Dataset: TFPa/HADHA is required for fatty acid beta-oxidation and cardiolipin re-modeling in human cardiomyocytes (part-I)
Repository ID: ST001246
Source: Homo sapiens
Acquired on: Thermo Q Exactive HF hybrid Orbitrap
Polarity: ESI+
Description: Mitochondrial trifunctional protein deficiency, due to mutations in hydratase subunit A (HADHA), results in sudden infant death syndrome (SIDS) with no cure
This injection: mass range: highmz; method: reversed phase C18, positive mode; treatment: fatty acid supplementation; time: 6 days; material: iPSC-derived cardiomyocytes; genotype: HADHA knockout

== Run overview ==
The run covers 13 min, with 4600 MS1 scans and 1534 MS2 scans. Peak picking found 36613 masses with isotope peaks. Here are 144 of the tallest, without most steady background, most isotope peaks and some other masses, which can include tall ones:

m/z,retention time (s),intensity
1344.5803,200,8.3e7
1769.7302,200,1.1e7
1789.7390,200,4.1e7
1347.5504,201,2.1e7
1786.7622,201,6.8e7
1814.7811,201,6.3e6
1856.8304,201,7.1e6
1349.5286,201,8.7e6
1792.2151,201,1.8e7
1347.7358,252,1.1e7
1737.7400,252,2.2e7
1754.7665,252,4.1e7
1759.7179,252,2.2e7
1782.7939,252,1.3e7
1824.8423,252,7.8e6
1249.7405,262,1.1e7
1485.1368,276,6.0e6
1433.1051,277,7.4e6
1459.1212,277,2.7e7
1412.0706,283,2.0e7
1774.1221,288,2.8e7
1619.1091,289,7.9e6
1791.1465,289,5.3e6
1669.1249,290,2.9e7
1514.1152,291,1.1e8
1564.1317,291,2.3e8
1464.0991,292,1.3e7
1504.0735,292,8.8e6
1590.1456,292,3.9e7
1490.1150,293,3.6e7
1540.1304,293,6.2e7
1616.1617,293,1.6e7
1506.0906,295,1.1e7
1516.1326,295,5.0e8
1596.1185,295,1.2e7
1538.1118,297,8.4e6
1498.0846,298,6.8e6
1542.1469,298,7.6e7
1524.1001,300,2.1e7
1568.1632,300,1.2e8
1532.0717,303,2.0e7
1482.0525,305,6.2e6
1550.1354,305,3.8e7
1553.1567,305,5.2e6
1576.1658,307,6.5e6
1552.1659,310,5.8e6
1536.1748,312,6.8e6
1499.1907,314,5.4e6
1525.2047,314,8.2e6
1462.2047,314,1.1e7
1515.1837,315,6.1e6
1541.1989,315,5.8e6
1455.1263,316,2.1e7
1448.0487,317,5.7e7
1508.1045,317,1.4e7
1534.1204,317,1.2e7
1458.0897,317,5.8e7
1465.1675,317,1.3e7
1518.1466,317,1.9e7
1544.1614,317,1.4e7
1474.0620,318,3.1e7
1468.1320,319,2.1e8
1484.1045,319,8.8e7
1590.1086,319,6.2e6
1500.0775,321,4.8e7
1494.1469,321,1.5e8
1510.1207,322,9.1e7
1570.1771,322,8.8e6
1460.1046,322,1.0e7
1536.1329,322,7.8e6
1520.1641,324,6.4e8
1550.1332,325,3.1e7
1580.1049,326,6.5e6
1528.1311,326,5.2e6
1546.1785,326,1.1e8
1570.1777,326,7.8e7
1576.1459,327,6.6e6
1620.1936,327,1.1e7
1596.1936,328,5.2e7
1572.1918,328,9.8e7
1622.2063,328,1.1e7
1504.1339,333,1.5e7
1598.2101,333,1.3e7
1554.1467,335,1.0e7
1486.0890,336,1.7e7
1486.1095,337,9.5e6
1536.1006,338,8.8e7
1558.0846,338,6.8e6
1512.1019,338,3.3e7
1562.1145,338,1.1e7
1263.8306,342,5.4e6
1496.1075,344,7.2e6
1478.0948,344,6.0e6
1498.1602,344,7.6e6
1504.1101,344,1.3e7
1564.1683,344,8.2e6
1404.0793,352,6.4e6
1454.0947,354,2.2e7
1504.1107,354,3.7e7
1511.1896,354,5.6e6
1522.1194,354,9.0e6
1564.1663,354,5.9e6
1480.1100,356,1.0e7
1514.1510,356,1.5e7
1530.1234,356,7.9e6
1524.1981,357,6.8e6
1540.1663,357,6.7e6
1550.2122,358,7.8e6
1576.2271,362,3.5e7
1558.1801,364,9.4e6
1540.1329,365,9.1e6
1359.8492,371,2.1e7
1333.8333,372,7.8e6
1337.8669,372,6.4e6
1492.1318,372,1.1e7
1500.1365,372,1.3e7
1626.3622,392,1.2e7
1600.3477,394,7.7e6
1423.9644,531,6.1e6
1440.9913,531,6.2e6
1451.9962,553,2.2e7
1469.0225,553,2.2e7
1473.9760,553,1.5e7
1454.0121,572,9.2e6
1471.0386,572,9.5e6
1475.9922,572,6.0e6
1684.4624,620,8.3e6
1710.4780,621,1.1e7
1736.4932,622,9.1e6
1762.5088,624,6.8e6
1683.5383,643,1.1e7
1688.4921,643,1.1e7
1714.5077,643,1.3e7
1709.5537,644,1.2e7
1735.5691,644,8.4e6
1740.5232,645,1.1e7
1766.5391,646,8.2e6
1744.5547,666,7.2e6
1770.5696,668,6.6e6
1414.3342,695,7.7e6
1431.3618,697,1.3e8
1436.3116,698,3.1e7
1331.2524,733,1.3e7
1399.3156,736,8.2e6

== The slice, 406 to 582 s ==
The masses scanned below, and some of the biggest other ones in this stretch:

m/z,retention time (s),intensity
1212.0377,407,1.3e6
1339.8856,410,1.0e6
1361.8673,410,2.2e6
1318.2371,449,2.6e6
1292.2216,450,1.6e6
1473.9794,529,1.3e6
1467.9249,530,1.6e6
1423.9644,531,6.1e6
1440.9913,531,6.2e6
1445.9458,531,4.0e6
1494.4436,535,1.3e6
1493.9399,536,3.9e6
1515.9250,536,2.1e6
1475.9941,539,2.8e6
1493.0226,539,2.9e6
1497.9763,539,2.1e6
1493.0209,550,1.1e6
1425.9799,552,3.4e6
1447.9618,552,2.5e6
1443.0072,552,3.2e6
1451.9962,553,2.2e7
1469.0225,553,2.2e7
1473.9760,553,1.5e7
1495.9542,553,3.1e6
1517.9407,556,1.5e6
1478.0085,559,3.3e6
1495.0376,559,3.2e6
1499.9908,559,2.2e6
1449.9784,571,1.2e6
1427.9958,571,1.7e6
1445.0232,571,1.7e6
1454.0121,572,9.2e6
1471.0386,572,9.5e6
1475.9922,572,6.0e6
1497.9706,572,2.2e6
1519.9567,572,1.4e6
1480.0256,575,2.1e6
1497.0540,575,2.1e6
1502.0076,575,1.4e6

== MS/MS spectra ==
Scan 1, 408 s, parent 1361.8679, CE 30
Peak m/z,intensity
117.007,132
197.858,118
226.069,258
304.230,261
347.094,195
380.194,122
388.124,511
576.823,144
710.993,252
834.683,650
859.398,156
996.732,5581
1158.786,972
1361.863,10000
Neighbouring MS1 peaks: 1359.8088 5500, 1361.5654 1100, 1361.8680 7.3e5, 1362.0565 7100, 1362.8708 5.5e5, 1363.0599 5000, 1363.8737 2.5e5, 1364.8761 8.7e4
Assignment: C68H126N2NaO23+; most likely C68H126N2O23 as [M+Na]+. No structure assigned.
Structure candidates for C68H126N2O23 [M+Na]+, most likely first: iGb4Cer d18:1/24:0, CCCCCCCCCCCCCC=CC(O)C(COC1OC(CO)C(OC2OC(CO)C(O)C(OC3OC(CO)C(O)C(OC4OC(CO)C(O)C(O)C4NC(C)=O)C3O)C2O)C(O)C1O)NC(=O)CCCCCCCCCCCCCCCCCCCCCCC, p=0.05 | Gb4Cer d18:1/24:0, CCCCCCCCCCCCCC=CC(O)C(COC1OC(CO)C(OC2OC(CO)C(OC3OC(CO)C(O)C(OC4OC(CO)C(O)C(O)C4NC(C)=O)C3O)C(O)C2O)C(O)C1O)NC(=O)CCCCCCCCCCCCCCCCCCCCCCC, p=0.05 | something else, p=0.90
Peaks: 226.069: C8H13NNaO5+ | 388.124: C16H22NO10+ | 1158.786: C60H113NNaO18+ | 1361.863: C68H126N2NaO23+ (precursor)

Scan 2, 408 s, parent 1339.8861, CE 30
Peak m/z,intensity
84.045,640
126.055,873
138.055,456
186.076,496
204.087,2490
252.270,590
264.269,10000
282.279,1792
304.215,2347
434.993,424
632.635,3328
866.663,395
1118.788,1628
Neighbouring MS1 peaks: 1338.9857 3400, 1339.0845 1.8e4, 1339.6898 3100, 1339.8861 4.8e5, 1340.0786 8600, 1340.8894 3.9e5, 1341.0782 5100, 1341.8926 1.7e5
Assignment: Elutes with scan 1, and together they fit one molecule, C68H126N2O23, as [M+Na]+ there and [M+H]+ here. That would make the ion C68H127N2O23+.
Structure candidates for C68H126N2O23 [M+H]+, most likely first: Gb4Cer d18:1/24:0, CCCCCCCCCCCCCC=CC(O)C(COC1OC(CO)C(OC2OC(CO)C(OC3OC(CO)C(O)C(OC4OC(CO)C(O)C(O)C4NC(C)=O)C3O)C(O)C2O)C(O)C1O)NC(=O)CCCCCCCCCCCCCCCCCCCCCCC, p=0.09 | GA1 d18:1/24:0, CCCCCCCCCCCCCC=CC(O)C(COC1OC(CO)C(OC2OC(CO)C(OC3OC(CO)C(O)C(OC4OC(CO)C(O)C(O)C4O)C3NC(C)=O)C(O)C2O)C(O)C1O)NC(=O)CCCCCCCCCCCCCCCCCCCCCCC, p=0.03 | something else, p=0.88
Peaks: 84.045: C4H6NO+ | 126.055: C6H8NO2+ | 138.055: C7H8NO2+ | 186.076: C8H12NO4+ | 204.087: C8H14NO5+ | 252.270: C17H34N+ | 264.269: C18H34N+ | 282.279: C18H36NO+ | 304.215: C18H28N2O2+• | 1118.788: C60H112NO17+

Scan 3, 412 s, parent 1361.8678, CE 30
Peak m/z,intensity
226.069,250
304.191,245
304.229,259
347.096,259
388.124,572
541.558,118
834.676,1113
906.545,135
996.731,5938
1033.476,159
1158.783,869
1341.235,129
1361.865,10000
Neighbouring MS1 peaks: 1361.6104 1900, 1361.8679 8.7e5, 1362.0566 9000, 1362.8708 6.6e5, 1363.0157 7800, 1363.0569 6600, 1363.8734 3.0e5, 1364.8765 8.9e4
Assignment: C68H126N2NaO23+; most likely C68H126N2O23 as [M+Na]+. No structure assigned.
Structure candidates for C68H126N2O23 [M+Na]+, most likely first: iGb4Cer d18:1/24:0, CCCCCCCCCCCCCC=CC(O)C(COC1OC(CO)C(OC2OC(CO)C(O)C(OC3OC(CO)C(O)C(OC4OC(CO)C(O)C(O)C4NC(C)=O)C3O)C2O)C(O)C1O)NC(=O)CCCCCCCCCCCCCCCCCCCCCCC, p=0.05 | Gb4Cer d18:1/24:0, CCCCCCCCCCCCCC=CC(O)C(COC1OC(CO)C(OC2OC(CO)C(OC3OC(CO)C(O)C(OC4OC(CO)C(O)C(O)C4NC(C)=O)C3O)C(O)C2O)C(O)C1O)NC(=O)CCCCCCCCCCCCCCCCCCCCCCC, p=0.05 | something else, p=0.90
Peaks: 226.069: C8H13NNaO5+ | 304.191: C18H26NO3+ | 388.124: C16H22NO10+ | 1158.783: C60H113NNaO18+ | 1361.865: C68H126N2NaO23+ (precursor)

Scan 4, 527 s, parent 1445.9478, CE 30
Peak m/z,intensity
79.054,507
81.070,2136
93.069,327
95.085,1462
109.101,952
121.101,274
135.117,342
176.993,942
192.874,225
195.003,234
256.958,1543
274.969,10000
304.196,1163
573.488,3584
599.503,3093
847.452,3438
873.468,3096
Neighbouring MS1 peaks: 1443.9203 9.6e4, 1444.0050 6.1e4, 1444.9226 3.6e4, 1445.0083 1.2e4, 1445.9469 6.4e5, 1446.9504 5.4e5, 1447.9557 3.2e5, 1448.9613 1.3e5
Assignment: C79H140NaO17P2+; most likely C79H140O17P2 as [M+Na]+. No structure assigned. Class: Glycerophospholipids.
Peaks: 79.054: C6H7+ | 81.070: C6H9+ | 95.085: C7H11+ | 109.101: C8H13+ | 176.993: C3H7NaO5P+ | 256.958: C3H8NaO8P2+ | 274.969: C3H10NaO9P2+

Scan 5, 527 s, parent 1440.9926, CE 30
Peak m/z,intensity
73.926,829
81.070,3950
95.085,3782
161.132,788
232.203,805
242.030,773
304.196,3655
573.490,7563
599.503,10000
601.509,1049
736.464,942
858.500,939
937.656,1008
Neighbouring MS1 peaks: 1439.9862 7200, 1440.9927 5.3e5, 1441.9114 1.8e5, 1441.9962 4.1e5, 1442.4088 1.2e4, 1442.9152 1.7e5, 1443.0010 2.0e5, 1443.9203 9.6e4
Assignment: Comes out with scan 4, and together they fit one molecule, C79H140O17P2, as [M+Na]+ there and [M+NH4]+ here. So this ion is probably C79H144NO17P2+.

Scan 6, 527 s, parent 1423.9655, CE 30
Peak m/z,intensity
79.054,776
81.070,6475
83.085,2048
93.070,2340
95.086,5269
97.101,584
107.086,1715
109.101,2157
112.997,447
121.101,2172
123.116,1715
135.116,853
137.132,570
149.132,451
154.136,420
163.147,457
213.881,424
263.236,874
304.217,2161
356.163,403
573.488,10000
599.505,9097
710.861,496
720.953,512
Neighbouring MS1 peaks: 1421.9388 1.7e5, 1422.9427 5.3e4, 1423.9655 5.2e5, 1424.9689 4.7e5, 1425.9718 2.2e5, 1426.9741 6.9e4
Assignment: Comes out with scan 4, and the two masses fit one molecule, C79H140O17P2, as [M+Na]+ there and [M+H]+ here. So this ion is probably C79H141O17P2+.
Peaks: 79.054: C6H7+ | 81.070: C6H9+ | 83.085: C6H11+ | 93.070: C7H9+ | 95.086: C7H11+ | 97.101: C7H13+ | 107.086: C8H11+ | 109.101: C8H13+ | 121.101: C9H13+ | 123.116: C9H15+ | 135.116: C10H15+ | 137.132: C10H17+ | 149.132: C11H17+ | 163.147: C12H19+ | 263.236: C18H31O+

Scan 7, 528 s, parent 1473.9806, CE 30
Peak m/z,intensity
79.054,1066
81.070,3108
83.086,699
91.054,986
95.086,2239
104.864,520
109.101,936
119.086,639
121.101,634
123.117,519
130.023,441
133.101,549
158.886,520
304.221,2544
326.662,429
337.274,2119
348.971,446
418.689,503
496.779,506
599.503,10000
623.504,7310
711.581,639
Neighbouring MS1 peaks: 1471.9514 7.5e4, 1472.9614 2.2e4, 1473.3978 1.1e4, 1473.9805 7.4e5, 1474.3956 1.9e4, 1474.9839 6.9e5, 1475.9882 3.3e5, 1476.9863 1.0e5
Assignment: The ion is C83H143O17P2+. Much of the strong signal is not assigned to this ion.

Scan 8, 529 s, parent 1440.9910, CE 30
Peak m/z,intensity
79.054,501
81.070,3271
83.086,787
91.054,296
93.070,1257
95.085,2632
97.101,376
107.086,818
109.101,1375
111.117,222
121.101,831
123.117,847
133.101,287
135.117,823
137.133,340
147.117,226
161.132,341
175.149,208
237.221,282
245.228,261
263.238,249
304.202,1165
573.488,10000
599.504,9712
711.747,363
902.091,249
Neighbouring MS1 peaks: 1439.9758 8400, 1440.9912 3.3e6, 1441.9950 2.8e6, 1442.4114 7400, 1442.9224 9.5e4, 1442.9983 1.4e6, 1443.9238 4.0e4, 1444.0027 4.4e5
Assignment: Appears at about the same time as scan 4, and together they fit one molecule, C79H140O17P2, as [M+Na]+ there and [M+NH4]+ here. So this ion is probably C79H144NO17P2+.

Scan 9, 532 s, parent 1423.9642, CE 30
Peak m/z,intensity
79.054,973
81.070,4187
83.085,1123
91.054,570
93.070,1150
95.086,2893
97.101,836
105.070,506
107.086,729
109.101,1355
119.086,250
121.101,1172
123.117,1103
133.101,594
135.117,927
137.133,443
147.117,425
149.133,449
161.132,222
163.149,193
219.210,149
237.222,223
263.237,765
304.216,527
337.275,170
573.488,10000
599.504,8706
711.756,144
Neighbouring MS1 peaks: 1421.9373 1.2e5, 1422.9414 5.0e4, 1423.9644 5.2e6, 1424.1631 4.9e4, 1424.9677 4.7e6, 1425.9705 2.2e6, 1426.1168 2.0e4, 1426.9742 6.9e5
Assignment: Comes out with scan 4, and the two masses fit one molecule, C79H140O17P2, as [M+Na]+ there and [M+H]+ here. So this ion is probably C79H141O17P2+.

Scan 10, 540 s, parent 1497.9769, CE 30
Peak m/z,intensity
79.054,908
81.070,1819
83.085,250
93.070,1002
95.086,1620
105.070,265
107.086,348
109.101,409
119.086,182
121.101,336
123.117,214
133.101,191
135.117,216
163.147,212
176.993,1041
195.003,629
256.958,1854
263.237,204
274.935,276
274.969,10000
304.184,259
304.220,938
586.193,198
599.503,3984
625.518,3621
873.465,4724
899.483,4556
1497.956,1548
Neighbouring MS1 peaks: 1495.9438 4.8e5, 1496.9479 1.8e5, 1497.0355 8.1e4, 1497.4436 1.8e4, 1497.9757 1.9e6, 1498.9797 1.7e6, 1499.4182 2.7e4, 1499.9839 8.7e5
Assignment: C83H144NaO17P2+; most likely C83H144O17P2 as [M+Na]+. No structure assigned. Class: Glycerophospholipids.
Peaks: 79.054: C6H7+ | 81.070: C6H9+ | 93.070: C7H9+ | 95.086: C7H11+ | 109.101: C8H13+ | 176.993: C3H7NaO5P+ | 195.003: C3H9NaO6P+ | 256.958: C3H8NaO8P2+ | 274.969: C3H10NaO9P2+

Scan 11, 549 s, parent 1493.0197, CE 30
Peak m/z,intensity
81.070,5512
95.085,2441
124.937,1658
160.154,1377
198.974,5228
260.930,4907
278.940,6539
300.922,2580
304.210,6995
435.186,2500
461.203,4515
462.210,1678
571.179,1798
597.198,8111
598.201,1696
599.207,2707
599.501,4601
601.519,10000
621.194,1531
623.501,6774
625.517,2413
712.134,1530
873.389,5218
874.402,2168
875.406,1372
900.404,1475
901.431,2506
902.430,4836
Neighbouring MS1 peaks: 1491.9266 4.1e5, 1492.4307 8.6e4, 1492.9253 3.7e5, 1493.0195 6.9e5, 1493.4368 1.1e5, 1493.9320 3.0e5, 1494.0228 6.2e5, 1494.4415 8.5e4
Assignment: Tentative composition C83H148NO17P2+. A better scan would help confirm this.

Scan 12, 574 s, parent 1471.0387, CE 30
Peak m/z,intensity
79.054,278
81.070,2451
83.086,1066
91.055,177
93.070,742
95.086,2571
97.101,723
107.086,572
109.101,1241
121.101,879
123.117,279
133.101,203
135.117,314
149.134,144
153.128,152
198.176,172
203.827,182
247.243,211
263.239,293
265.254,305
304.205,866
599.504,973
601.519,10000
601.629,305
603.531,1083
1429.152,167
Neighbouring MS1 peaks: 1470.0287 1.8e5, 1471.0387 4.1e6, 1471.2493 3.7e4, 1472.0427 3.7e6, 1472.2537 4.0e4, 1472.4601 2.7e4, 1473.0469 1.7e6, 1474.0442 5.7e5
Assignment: The ion is C81H150NO17P2+. Much of the strong signal is not assigned to this ion.

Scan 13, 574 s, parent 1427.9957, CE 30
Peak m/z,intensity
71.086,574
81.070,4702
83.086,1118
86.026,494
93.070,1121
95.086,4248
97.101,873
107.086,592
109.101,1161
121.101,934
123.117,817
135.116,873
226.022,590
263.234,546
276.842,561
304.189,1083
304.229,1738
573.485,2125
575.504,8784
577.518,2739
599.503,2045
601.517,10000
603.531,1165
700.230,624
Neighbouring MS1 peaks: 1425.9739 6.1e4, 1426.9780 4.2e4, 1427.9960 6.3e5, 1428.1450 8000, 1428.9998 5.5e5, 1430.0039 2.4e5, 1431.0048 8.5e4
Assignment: The ion is C79H145O17P2+. Much of the strong signal is not assigned to this ion.

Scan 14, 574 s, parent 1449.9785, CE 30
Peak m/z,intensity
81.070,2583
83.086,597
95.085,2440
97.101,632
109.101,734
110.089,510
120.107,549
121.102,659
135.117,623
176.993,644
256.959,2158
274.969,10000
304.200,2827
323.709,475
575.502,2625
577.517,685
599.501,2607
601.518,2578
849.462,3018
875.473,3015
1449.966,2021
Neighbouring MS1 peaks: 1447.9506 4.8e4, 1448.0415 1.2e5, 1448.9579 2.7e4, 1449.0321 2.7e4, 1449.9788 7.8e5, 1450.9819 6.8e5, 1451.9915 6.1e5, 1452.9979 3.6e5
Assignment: Elutes with scan 13, and together they fit one molecule, C79H144O17P2, as [M+H]+ there and [M+Na]+ here. The ion is then C79H144NaO17P2+.
Peaks: 81.070: C6H9+ | 83.086: C6H11+ | 95.085: C7H11+ | 97.101: C7H13+ | 109.101: C8H13+ | 121.102: C9H13+ | 135.117: C10H15+ | 176.993: C3H7NaO5P+ | 256.959: C3H8NaO8P2+ | 274.969: C3H10NaO9P2+ | 1449.966: C79H144NaO17P2+ (precursor)

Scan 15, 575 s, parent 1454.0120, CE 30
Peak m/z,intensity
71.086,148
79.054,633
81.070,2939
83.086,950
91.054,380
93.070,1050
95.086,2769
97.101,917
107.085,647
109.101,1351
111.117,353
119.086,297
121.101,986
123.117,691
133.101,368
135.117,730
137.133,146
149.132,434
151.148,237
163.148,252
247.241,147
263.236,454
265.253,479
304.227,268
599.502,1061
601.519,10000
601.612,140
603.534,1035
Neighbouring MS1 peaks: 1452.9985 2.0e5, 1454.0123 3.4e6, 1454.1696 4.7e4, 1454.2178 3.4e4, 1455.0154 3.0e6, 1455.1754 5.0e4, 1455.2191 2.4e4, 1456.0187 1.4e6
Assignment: Elutes with scan 12, and the two masses fit one molecule, C81H146O17P2, as [M+NH4]+ there and [M+H]+ here. That would make the ion C81H147O17P2+.

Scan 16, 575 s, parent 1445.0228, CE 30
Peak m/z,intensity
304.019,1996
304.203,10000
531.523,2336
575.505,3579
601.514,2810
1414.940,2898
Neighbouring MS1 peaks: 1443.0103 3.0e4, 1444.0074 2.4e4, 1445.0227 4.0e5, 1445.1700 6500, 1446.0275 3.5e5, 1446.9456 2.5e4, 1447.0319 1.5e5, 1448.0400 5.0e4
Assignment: Elutes with scan 13, and together they fit one molecule, C79H144O17P2, as [M+H]+ there and [M+NH4]+ here. That would make the ion C79H148NO17P2+.
Peaks: 304.019: C3H16NO11P2+ | 304.203: C15H31NO3P+

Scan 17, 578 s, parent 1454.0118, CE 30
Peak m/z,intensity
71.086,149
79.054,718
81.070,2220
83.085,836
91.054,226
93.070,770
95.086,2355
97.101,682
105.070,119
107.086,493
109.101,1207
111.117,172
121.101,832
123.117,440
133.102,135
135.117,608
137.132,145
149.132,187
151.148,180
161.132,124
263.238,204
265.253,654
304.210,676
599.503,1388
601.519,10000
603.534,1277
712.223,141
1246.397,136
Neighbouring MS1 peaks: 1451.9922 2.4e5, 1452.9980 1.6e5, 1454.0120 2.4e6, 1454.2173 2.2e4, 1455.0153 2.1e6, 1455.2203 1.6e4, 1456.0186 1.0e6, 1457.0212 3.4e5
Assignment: Comes out with scan 12, and together they fit one molecule, C81H146O17P2, as [M+NH4]+ there and [M+H]+ here. So this ion is probably C81H147O17P2+.

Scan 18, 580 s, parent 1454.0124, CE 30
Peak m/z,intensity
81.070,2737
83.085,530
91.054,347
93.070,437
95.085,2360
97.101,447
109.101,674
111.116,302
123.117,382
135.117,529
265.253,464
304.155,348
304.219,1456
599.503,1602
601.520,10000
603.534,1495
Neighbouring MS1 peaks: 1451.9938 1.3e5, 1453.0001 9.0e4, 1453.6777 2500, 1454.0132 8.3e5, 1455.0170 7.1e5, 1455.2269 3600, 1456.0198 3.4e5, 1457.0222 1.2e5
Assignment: Appears at about the same time as scan 12, and the two masses fit one molecule, C81H146O17P2, as [M+NH4]+ there and [M+H]+ here. So this ion is probably C81H147O17P2+.

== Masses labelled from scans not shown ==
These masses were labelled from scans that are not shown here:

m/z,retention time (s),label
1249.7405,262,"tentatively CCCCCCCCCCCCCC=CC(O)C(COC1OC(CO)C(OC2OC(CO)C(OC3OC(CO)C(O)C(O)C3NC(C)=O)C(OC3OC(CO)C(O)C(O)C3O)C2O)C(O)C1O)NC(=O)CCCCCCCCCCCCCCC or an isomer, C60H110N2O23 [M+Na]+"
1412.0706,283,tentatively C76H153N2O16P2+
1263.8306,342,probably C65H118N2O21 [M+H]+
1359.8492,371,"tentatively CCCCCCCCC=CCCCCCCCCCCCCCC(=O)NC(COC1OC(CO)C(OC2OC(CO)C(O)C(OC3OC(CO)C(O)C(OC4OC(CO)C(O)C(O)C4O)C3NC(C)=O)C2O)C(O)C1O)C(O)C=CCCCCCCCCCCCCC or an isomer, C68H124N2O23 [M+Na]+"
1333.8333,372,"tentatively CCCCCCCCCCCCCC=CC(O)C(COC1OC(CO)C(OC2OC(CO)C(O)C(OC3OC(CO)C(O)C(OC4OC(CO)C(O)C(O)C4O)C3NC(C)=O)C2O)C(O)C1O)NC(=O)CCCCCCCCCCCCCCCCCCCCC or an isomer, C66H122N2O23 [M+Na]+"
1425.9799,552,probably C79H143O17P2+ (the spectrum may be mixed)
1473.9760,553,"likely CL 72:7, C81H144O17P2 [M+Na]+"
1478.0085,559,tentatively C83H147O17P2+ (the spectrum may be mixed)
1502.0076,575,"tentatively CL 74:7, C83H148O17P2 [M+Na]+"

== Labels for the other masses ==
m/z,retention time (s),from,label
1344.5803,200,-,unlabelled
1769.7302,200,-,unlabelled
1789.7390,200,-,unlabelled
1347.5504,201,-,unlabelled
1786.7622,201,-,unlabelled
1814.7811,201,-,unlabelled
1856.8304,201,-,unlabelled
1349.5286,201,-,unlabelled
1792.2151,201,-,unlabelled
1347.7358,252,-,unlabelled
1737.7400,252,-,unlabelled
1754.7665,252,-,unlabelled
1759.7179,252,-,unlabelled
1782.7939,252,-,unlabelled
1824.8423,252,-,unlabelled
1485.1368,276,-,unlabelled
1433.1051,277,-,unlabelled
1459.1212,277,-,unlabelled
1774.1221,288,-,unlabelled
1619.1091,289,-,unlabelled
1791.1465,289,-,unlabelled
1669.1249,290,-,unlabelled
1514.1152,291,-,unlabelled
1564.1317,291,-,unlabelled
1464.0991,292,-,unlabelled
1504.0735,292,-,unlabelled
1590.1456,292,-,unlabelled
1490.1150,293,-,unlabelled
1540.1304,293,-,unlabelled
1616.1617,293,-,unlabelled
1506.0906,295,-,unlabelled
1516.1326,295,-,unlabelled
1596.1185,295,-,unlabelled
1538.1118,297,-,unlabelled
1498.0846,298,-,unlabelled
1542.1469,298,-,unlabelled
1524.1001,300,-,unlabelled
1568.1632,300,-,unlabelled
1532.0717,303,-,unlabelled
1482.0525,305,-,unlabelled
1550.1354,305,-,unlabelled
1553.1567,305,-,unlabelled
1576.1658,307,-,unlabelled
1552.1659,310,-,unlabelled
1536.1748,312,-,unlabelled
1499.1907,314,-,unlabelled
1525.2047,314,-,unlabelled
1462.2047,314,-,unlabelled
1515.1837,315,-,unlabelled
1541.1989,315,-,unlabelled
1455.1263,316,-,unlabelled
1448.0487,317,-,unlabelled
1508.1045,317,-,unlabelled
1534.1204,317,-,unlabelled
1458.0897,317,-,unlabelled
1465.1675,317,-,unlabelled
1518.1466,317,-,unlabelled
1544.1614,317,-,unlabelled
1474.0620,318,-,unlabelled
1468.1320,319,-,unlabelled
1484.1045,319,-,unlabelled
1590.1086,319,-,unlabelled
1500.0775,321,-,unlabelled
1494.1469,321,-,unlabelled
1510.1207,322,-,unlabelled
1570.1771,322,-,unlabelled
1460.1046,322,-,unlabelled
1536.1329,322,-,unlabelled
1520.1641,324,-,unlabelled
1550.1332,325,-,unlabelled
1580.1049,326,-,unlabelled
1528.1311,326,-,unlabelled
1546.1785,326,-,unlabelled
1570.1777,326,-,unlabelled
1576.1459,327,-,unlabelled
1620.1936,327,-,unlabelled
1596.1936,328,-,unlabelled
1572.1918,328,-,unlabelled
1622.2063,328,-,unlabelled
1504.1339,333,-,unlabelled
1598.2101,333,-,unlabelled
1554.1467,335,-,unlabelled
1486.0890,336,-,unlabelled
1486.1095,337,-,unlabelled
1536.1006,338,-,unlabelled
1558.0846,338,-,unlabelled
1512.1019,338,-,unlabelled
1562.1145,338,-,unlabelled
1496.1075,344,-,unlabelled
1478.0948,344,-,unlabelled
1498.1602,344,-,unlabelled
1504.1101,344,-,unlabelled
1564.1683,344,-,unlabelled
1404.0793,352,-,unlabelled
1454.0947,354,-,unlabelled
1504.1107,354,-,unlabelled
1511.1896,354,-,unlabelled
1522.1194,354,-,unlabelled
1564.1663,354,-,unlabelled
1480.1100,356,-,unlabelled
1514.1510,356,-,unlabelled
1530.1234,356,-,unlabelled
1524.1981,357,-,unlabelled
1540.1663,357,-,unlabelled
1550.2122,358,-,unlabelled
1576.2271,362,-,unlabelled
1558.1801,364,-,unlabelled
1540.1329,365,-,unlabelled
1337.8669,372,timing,probably [M+H]+ of the molecule that gives 1359.8492 (C68H124N2O23)
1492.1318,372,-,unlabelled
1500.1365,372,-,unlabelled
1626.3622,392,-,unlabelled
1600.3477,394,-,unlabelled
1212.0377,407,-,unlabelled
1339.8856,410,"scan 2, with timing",probably [M+H]+ of the molecule that gives 1361.8673 (C68H126N2O23)
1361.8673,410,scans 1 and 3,probably C68H126N2O23 [M+Na]+
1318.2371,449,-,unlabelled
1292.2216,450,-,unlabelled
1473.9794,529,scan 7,probably C83H143O17P2+ (the spectrum may be mixed)
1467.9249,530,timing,probably [M+2Na-H]+ of the molecule that gives 1445.9458 (C79H140O17P2)
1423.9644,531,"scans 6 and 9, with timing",probably [M+H]+ of the molecule that gives 1445.9458 (C79H140O17P2)
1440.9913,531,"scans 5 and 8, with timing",probably [M+NH4]+ of the molecule that gives 1445.9458 (C79H140O17P2)
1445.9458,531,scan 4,probably C79H140O17P2 [M+Na]+
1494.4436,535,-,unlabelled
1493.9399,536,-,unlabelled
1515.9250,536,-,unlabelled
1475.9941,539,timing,probably [M+H]+ of the molecule that gives 1497.9763 (C83H144O17P2)
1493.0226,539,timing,probably [M+NH4]+ of the molecule that gives 1497.9763 (C83H144O17P2)
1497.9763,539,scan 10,probably C83H144O17P2 [M+Na]+
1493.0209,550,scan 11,tentatively C83H148NO17P2+
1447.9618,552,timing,probably [M+Na]+ of the molecule that gives 1425.9799 (C79H142O17P2)
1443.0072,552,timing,probably [M+NH4]+ of the molecule that gives 1425.9799 (C79H142O17P2)
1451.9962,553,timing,probably [M+H]+ of the molecule that gives 1473.9760 (likely CL 72:7)
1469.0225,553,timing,probably [M+NH4]+ of the molecule that gives 1473.9760 (likely CL 72:7)
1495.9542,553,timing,probably [M+2Na-H]+ of the molecule that gives 1473.9760 (likely CL 72:7)
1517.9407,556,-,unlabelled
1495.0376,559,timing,probably [M+NH4]+ of the molecule that gives 1478.0085 (tentatively C83H146O17P2)
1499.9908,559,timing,probably [M+Na]+ of the molecule that gives 1478.0085 (tentatively C83H146O17P2)
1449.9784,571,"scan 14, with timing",probably [M+Na]+ of the molecule that gives 1427.9958 (C79H144O17P2)
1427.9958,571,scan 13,"probably C79H145O17P2+ (the spectrum may be mixed), which with 1449.9784 and 1445.0232 fits [M+H]+ of C79H144O17P2"
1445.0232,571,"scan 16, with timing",probably [M+NH4]+ of the molecule that gives 1427.9958 (C79H144O17P2)
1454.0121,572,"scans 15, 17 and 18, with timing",probably [M+H]+ of the molecule that gives 1471.0386 (C81H146O17P2)
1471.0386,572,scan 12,"probably C81H150NO17P2+ (the spectrum may be mixed), which with 1454.0121, 1475.9922 and 1497.9706 fits [M+NH4]+ of C81H146O17P2"
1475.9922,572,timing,probably [M+Na]+ of the molecule that gives 1471.0386 (C81H146O17P2)
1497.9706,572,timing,probably [M+2Na-H]+ of the molecule that gives 1471.0386 (C81H146O17P2)
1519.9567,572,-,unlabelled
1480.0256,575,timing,probably [M+H]+ of the molecule that gives 1502.0076 (tentatively CL 74:7)
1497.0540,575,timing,probably [M+NH4]+ of the molecule that gives 1502.0076 (tentatively CL 74:7)
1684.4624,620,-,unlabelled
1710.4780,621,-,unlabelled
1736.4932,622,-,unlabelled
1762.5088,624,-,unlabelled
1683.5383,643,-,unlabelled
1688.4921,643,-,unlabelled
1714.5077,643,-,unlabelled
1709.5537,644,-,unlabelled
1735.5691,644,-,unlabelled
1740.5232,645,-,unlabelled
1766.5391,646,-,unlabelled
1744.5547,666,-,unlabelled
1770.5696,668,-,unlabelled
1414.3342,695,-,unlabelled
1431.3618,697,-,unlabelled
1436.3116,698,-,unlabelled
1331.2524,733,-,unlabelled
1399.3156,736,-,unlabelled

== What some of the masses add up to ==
- At 371 s, 2 masses probably come from one molecule, tentatively CCCCCCCCC=CCCCCCCCCCCCCCC(=O)NC(COC1OC(CO)C(OC2OC(CO)C(O)C(OC3OC(CO)C(O)C(OC4OC(CO)C(O)C(O)C4O)C3NC(C)=O)C2O)C(O)C1O)C(O)C=CCCCCCCCCCCCCC or an isomer (C68H124N2O23): 1359.8492 [M+Na]+ and 1337.8669 [M+H]+.
- At 410 s, 2 masses probably come from one molecule, C68H126N2O23: 1361.8673 [M+Na]+ and 1339.8856 [M+H]+.
- At 531 s, 4 masses probably come from one molecule, C79H140O17P2: 1445.9458 [M+Na]+, 1423.9644 [M+H]+, 1440.9913 [M+NH4]+ and 1467.9249 [M+2Na-H]+.
- At 539 s, 3 masses probably come from one molecule, C83H144O17P2: 1497.9763 [M+Na]+, 1475.9941 [M+H]+ and 1493.0226 [M+NH4]+.
- At 552 s, 3 masses probably come from one molecule, C79H142O17P2: 1425.9799 [M+H]+, 1447.9618 [M+Na]+ and 1443.0072 [M+NH4]+.
- At 553 s, 4 masses probably come from one molecule, likely CL 72:7 (C81H144O17P2): 1473.9760 [M+Na]+, 1451.9962 [M+H]+, 1469.0225 [M+NH4]+ and 1495.9542 [M+2Na-H]+.
- At 559 s, 3 masses probably come from one molecule, C83H146O17P2: 1478.0085 [M+H]+, 1499.9908 [M+Na]+ and 1495.0376 [M+NH4]+.
- At 571 s, 3 masses probably come from one molecule, C79H144O17P2: 1427.9958 [M+H]+, 1449.9784 [M+Na]+ and 1445.0232 [M+NH4]+.
- At 572 s, 4 masses probably come from one molecule, C81H146O17P2: 1471.0386 [M+NH4]+, 1454.0121 [M+H]+, 1475.9922 [M+Na]+ and 1497.9706 [M+2Na-H]+.
- At 575 s, 3 masses probably come from one molecule, tentatively CL 74:7 (C83H148O17P2): 1502.0076 [M+Na]+, 1480.0256 [M+H]+ and 1497.0540 [M+NH4]+.